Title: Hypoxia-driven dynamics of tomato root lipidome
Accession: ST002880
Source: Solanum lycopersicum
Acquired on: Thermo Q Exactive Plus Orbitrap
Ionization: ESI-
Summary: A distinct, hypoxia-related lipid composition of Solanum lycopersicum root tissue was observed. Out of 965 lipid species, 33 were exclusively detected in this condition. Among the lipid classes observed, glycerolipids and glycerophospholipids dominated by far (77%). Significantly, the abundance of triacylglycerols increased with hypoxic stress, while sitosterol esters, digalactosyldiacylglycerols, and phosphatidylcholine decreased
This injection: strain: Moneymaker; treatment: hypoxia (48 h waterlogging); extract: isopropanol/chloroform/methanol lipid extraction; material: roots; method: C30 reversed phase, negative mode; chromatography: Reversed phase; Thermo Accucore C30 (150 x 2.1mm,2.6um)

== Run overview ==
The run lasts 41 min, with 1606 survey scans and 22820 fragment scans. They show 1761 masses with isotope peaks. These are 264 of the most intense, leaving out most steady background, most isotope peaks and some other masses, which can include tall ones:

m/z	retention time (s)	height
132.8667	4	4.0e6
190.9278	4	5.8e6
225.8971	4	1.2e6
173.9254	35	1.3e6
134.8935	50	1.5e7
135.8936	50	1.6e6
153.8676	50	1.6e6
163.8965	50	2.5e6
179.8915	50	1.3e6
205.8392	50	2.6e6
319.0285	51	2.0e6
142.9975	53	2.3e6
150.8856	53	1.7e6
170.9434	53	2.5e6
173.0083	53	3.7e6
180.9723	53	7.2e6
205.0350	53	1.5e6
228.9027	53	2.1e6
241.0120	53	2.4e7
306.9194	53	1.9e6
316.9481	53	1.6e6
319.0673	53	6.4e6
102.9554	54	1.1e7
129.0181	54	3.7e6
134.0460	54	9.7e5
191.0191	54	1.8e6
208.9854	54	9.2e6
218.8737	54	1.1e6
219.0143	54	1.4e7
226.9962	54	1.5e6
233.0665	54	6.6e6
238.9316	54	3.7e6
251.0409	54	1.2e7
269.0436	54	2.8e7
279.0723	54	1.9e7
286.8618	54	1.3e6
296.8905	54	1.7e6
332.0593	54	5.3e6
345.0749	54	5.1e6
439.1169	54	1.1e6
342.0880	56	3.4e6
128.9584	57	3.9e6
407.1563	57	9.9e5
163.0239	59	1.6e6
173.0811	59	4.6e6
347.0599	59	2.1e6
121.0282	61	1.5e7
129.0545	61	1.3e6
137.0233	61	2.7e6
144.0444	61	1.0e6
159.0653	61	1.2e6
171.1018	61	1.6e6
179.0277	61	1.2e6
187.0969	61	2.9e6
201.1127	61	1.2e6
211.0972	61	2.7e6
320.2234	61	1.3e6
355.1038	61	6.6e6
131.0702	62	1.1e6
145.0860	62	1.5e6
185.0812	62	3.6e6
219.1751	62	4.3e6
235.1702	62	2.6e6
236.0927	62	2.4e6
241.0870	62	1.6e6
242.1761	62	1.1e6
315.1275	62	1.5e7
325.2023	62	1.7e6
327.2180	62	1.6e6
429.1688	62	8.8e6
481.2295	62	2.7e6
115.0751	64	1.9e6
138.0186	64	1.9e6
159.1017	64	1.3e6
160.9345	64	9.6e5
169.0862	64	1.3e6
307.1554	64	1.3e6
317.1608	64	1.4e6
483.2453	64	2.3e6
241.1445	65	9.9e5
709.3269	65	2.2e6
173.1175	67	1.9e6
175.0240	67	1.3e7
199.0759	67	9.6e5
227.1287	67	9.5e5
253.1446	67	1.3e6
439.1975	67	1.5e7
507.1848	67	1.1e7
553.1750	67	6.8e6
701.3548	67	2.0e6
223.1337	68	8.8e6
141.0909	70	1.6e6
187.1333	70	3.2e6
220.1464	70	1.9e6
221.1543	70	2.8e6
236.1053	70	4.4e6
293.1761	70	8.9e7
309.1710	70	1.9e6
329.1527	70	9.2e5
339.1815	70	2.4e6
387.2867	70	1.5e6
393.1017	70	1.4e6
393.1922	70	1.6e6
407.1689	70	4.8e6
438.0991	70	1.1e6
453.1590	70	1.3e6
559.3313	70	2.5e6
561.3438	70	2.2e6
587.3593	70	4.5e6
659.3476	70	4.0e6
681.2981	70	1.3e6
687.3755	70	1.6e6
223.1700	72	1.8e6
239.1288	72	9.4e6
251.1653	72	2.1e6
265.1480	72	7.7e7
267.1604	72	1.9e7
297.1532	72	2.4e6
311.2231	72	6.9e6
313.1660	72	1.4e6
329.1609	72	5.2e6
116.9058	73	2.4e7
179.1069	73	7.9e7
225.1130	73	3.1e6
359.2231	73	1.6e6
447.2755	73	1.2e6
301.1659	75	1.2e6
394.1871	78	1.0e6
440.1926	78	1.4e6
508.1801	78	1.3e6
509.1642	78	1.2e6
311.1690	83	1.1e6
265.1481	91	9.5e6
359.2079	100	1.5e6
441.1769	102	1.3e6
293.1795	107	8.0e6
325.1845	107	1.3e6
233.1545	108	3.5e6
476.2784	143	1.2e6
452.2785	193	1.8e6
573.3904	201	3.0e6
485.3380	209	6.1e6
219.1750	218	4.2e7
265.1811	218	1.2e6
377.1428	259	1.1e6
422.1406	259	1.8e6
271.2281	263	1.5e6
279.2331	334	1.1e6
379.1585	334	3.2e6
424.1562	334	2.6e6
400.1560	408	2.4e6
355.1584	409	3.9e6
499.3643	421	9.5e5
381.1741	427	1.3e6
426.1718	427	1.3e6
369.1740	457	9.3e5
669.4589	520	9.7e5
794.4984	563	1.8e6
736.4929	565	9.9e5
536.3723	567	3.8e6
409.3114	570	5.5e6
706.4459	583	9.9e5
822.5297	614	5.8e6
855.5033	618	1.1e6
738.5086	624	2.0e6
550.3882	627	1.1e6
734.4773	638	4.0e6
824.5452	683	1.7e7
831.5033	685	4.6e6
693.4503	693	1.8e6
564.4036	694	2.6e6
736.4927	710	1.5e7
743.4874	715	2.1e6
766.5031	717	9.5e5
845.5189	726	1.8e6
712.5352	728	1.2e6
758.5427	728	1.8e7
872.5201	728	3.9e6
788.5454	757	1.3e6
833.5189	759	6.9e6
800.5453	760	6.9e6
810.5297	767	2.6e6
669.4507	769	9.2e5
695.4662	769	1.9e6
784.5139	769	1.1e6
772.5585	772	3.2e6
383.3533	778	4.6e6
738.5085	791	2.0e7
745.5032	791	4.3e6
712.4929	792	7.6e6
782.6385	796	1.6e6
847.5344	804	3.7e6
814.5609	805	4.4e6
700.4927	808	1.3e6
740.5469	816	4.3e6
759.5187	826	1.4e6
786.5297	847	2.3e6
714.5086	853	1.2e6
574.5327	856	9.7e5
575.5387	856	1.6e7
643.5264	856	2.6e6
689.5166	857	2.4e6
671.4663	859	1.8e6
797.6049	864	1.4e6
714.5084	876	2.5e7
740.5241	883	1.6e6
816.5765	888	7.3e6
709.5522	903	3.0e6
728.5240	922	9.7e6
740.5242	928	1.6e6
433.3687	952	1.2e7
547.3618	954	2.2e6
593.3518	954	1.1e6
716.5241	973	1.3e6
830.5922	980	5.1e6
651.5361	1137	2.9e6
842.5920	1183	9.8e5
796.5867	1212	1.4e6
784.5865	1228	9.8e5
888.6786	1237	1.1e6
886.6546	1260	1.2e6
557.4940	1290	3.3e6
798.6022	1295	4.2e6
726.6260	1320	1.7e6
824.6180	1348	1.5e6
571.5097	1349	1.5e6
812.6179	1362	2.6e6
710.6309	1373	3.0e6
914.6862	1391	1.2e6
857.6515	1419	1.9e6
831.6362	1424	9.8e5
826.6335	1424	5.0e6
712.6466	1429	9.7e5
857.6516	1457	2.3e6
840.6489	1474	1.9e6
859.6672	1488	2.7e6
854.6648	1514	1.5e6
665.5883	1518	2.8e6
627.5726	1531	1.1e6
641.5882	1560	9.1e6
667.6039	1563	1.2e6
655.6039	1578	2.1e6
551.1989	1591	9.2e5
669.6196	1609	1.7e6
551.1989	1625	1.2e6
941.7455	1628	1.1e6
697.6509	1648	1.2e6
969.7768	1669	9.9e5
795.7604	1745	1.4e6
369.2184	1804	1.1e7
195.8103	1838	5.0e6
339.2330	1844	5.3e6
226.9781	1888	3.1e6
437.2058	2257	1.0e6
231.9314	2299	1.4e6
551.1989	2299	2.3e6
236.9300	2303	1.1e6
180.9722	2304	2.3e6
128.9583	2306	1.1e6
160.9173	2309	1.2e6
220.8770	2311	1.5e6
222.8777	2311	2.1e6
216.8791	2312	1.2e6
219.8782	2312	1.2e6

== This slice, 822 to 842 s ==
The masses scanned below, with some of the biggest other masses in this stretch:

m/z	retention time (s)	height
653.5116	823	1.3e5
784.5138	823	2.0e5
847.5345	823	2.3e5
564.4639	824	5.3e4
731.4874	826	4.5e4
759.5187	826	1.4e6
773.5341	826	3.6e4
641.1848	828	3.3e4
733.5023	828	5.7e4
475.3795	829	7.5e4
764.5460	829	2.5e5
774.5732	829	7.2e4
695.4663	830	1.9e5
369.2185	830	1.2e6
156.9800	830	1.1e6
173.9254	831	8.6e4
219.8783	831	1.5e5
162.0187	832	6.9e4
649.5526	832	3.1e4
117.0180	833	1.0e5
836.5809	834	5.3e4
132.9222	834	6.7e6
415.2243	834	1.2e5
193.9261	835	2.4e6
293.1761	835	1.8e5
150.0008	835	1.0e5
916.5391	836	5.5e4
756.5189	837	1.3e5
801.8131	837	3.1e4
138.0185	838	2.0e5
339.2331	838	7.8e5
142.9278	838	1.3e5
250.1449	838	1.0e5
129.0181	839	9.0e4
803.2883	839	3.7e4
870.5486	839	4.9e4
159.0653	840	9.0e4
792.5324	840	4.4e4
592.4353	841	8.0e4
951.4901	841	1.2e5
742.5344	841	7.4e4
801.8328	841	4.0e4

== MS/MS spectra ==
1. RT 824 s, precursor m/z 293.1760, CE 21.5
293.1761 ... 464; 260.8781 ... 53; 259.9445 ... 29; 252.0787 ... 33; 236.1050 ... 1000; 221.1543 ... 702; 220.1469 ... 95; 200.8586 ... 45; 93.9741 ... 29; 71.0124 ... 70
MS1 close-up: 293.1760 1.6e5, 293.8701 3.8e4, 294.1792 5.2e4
Ion C17H25O4-, likely [M-H]- of C17H26O4; structure open. (p = 0.99).
Peaks:
221.1543 C14H21O2- (C3H4O2 lost)
236.1050 C13H16O4-•
293.1761 C17H25O4- (precursor)
Ranked candidates for C17H26O4 [M-H]-:
CC(C)(C)C1=CC(O)(CCC(=O)O)C=C(C(C)(C)C)C1=O: 0.37
CCOC(=O)C1=CC(O)(C(C)(C)C)C(=O)C(C(C)(C)C)=C1: 0.04
(3,5-ditert-butyl-4-hydroxyphenyl) 3-hydroxypropanoate, CC(C)(C)c1cc(OC(=O)CCO)cc(C(C)(C)C)c1O: 0.04
none of these: 0.55

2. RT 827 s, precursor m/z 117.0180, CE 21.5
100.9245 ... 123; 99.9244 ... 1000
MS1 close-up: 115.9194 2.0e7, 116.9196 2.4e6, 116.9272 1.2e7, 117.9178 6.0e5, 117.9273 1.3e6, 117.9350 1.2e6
Reads as inorganic or metal-containing ion. This scan alone may not settle the call. (p = 0.78) The spectrum may be mixed.

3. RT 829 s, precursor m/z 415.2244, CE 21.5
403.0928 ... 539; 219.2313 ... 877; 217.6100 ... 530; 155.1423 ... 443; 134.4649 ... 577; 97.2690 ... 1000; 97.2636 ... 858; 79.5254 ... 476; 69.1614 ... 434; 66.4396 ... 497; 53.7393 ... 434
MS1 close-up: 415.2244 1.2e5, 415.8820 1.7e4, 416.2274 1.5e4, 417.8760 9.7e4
Ion formula probably C23H31N2O5-. This scan alone may not settle the call. Some main peaks are unassigned, so the spectrum may be mixed.

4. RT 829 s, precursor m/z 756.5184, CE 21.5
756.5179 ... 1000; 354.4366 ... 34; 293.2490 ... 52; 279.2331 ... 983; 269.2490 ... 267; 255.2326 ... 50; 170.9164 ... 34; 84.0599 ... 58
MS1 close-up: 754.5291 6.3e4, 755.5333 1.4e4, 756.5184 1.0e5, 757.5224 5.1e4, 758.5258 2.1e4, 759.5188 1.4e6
Ion C41H75NO9P-, likely [M-H]- of C41H76NO9P; structure open. (p = 0.72).
Peaks:
255.2326 C16H31O2-
269.2490 C17H33O2-
279.2331 C18H31O2-
293.2490 C19H33O2-
756.5179 C41H75NO9P- (precursor)

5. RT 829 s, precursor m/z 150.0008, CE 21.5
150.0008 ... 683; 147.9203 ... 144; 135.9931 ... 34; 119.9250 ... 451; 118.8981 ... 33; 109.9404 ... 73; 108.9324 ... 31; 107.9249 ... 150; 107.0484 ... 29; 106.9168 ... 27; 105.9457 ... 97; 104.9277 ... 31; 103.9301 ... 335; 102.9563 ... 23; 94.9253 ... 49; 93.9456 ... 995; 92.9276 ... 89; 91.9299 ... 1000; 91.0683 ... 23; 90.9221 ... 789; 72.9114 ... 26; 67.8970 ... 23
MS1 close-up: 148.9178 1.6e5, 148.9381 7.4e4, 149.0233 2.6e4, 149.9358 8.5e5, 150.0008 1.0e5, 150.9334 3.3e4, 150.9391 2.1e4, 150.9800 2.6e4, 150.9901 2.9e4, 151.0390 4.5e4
Reads as inorganic or metal-containing ion. (p = 0.80) The spectrum may be mixed.

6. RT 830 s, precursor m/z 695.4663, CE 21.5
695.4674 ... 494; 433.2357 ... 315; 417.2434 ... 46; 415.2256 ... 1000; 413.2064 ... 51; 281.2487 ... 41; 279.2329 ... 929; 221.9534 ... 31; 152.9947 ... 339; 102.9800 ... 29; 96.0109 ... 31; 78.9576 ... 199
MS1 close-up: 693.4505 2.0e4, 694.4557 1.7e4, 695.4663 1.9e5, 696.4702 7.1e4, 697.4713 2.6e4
Level 3: PA 18:2_18:2 | C39H69O8P | [M-H]-.
Peaks:
279.2329 C18H31O2-
281.2487 C18H33O2-
415.2256 C21H36O6P-
433.2357 C21H38O7P-
695.4674 C39H68O8P- (precursor)

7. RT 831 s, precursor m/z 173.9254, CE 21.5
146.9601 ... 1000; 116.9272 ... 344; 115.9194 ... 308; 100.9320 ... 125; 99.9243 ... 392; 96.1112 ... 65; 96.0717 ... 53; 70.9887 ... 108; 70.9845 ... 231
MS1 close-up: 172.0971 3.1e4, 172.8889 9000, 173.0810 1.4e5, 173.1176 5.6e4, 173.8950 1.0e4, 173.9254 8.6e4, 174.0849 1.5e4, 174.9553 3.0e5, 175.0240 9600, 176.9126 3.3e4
Reads as inorganic or metal-containing ion. (p = 0.80)

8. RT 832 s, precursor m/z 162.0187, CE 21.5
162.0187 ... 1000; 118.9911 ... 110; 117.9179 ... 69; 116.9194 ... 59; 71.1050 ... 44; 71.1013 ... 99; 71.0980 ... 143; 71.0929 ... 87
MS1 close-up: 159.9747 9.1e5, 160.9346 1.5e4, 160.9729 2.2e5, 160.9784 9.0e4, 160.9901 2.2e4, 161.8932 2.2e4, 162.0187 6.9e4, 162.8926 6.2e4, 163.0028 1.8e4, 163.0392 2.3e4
Reads as inorganic or metal-containing ion. This scan alone may not settle the call. (p = 0.78)

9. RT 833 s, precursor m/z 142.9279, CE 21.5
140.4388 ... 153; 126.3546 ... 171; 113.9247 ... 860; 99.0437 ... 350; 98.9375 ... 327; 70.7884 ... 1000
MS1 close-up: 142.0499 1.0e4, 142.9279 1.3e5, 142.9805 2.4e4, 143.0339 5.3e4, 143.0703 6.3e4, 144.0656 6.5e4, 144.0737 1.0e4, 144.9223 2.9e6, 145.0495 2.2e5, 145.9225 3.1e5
Reads as inorganic or metal-containing ion. (p = 0.80) The spectrum may be mixed.

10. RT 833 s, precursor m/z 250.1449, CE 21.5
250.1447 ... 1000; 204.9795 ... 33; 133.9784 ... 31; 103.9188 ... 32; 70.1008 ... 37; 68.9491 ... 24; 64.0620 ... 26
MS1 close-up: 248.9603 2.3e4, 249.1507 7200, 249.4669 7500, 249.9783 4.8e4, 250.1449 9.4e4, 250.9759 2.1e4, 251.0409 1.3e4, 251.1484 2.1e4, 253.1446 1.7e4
Reads as inorganic or metal-containing ion. This scan alone may not settle the call. (p = 0.78)

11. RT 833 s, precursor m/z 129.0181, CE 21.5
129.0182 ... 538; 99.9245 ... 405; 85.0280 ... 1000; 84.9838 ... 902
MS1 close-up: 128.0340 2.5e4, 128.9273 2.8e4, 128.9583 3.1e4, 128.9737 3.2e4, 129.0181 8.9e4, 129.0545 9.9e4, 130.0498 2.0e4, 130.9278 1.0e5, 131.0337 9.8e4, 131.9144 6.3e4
Reads as inorganic or metal-containing ion. This scan alone may not settle the call. (p = 0.78) The spectrum may be mixed.

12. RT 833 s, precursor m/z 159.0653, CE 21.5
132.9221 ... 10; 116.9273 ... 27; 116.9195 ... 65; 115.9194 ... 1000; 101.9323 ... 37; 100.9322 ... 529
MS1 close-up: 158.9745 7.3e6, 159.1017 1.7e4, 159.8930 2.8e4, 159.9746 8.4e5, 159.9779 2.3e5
Reads as inorganic or metal-containing ion. (p = 0.80) The spectrum may be mixed.

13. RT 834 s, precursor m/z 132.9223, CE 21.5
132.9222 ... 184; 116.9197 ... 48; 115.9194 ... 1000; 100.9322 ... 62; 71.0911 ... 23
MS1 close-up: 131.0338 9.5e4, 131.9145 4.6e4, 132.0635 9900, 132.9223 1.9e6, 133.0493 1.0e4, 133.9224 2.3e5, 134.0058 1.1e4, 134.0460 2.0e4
Reads as inorganic or metal-containing ion. This scan alone may not settle the call. (p = 0.77)

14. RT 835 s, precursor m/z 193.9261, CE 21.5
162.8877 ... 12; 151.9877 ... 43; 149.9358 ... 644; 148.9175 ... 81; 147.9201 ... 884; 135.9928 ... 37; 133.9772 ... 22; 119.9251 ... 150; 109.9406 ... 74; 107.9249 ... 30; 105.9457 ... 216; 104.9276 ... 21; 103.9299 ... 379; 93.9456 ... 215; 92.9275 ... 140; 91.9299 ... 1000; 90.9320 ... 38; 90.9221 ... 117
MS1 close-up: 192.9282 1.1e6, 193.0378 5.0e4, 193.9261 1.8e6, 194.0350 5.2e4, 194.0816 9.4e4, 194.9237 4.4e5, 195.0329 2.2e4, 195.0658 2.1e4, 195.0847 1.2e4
Reads as inorganic or metal-containing ion. (p = 0.80)

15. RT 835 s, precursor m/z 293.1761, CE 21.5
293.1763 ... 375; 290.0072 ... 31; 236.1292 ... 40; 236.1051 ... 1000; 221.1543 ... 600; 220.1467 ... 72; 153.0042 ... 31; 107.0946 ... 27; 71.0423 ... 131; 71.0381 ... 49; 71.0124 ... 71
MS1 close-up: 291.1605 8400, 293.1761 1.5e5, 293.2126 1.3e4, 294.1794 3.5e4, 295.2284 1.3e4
Ion C17H25O4-, likely [M-H]- of C17H26O4; structure open. (p = 0.98).
Peaks:
221.1543 C14H21O2- (C3H4O2 lost)
236.1051 C13H16O4-•
293.1763 C17H25O4- (precursor)
Ranked candidates for C17H26O4 [M-H]-:
CC(C)(C)C1=CC(O)(CCC(=O)O)C=C(C(C)(C)C)C1=O: 0.36
CCOC(=O)C1=CC(O)(C(C)(C)C)C(=O)C(C(C)(C)C)=C1: 0.04
(3,5-ditert-butyl-4-hydroxyphenyl) 3-hydroxypropanoate, CC(C)(C)c1cc(OC(=O)CCO)cc(C(C)(C)C)c1O: 0.04
none of these: 0.56

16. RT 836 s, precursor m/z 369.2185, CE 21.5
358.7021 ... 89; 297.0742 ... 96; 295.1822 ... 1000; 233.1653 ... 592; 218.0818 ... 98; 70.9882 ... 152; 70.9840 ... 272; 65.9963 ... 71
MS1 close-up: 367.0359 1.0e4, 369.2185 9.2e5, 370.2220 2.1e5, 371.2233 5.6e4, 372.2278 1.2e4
Ion formula probably C22H29N2O3-. This scan alone may not settle the call. (p = 0.76).
Peaks:
218.0818 C12H12NO3-
233.1653 C14H21N2O-
295.1822 C19H23N2O- (C3H6O2 lost)

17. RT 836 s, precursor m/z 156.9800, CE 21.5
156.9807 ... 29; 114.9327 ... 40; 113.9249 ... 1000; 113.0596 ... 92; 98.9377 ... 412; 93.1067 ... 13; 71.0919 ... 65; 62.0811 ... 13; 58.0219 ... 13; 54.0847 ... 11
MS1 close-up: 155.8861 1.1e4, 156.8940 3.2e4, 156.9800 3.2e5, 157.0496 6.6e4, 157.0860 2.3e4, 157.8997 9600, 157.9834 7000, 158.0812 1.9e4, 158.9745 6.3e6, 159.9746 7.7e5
Reads as inorganic or metal-containing ion. (p = 0.80)

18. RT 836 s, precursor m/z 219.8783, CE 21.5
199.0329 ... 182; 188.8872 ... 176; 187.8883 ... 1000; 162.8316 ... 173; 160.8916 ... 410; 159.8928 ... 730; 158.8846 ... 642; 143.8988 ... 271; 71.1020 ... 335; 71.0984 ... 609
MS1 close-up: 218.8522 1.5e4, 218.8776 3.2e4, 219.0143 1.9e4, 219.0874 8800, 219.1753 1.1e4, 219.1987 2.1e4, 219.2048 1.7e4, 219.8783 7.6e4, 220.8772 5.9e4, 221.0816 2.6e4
Reads as inorganic or metal-containing ion. (p = 0.80)

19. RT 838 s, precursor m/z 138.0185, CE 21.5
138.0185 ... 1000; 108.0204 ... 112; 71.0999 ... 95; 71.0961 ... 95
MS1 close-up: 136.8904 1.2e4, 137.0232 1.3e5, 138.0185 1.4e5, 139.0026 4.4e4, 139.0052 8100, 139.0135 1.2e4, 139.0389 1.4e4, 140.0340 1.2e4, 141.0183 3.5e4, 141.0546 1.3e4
Reads as inorganic or metal-containing ion. This scan alone may not settle the call. (p = 0.78)

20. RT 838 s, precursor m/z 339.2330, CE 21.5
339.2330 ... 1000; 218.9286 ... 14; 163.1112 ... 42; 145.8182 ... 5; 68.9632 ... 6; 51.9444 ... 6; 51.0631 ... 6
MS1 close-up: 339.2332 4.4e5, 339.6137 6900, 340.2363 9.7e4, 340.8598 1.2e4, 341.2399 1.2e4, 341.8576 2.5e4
Ion formula probably C23H31O2-.

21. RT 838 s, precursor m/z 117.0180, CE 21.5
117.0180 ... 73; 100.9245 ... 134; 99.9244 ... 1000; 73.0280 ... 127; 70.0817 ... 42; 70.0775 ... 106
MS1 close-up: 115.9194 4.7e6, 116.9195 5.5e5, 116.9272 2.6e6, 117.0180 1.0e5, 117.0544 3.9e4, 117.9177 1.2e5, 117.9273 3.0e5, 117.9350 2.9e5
Reads as inorganic or metal-containing ion. (p = 0.80) The spectrum may be mixed.

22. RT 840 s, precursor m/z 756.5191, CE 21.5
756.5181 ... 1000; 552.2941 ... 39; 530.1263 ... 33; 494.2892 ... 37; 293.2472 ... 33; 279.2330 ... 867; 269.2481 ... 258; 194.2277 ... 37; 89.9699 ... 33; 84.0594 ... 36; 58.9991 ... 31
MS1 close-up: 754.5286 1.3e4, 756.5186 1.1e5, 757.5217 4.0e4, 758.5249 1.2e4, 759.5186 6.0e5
Ion C41H75NO9P-, likely [M-H]- of C41H76NO9P; structure open. (p = 0.72).
Peaks:
269.2481 C17H33O2-
279.2330 C18H31O2-
494.2892 C23H45NO8P-
756.5181 C41H75NO9P- (precursor)

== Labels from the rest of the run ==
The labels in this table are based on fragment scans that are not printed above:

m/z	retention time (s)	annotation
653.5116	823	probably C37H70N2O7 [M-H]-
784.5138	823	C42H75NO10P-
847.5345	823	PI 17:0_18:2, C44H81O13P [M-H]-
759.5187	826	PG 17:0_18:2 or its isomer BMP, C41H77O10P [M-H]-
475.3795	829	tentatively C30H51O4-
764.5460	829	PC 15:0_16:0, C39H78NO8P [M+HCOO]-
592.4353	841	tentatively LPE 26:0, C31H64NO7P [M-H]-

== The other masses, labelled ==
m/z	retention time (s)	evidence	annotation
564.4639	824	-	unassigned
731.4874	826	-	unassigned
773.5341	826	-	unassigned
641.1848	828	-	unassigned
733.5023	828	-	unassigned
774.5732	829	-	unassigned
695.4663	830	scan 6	PA 18:2_18:2, C39H69O8P [M-H]-
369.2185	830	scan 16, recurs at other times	tentatively C22H29N2O3- (perhaps background, or a peak's tail)
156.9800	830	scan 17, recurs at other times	probably an inorganic or metal-containing ion (perhaps background, or a peak's tail)
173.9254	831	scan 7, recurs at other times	probably an inorganic or metal-containing ion (perhaps background, or a peak's tail)
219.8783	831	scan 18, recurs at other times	probably an inorganic or metal-containing ion (perhaps background, or a peak's tail)
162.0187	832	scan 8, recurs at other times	probably an inorganic or metal-containing ion (perhaps background, or a peak's tail)
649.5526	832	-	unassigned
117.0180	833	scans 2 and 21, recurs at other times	probably an inorganic or metal-containing ion (perhaps background, or a peak's tail)
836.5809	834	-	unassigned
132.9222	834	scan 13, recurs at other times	probably an inorganic or metal-containing ion (perhaps background, or a peak's tail)
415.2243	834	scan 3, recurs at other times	tentatively C23H31N2O5- (the spectrum may be mixed) (perhaps background, or a peak's tail)
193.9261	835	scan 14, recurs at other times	probably an inorganic or metal-containing ion (perhaps background, or a peak's tail)
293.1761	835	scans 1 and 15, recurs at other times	probably C17H26O4 [M-H]- (perhaps background, or a peak's tail)
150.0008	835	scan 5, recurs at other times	probably an inorganic or metal-containing ion (perhaps background, or a peak's tail)
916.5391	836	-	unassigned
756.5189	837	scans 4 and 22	probably C41H76NO9P [M-H]-
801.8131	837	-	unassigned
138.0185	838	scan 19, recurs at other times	probably an inorganic or metal-containing ion (perhaps background, or a peak's tail)
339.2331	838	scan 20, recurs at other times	tentatively C23H31O2- (perhaps background, or a peak's tail)
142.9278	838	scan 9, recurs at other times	probably an inorganic or metal-containing ion (perhaps background, or a peak's tail)
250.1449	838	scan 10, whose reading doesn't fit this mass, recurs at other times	unassigned (perhaps background, or a peak's tail)
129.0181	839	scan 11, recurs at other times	probably an inorganic or metal-containing ion (perhaps background, or a peak's tail)
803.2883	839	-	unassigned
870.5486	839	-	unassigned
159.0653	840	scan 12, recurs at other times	probably an inorganic or metal-containing ion (perhaps background, or a peak's tail)
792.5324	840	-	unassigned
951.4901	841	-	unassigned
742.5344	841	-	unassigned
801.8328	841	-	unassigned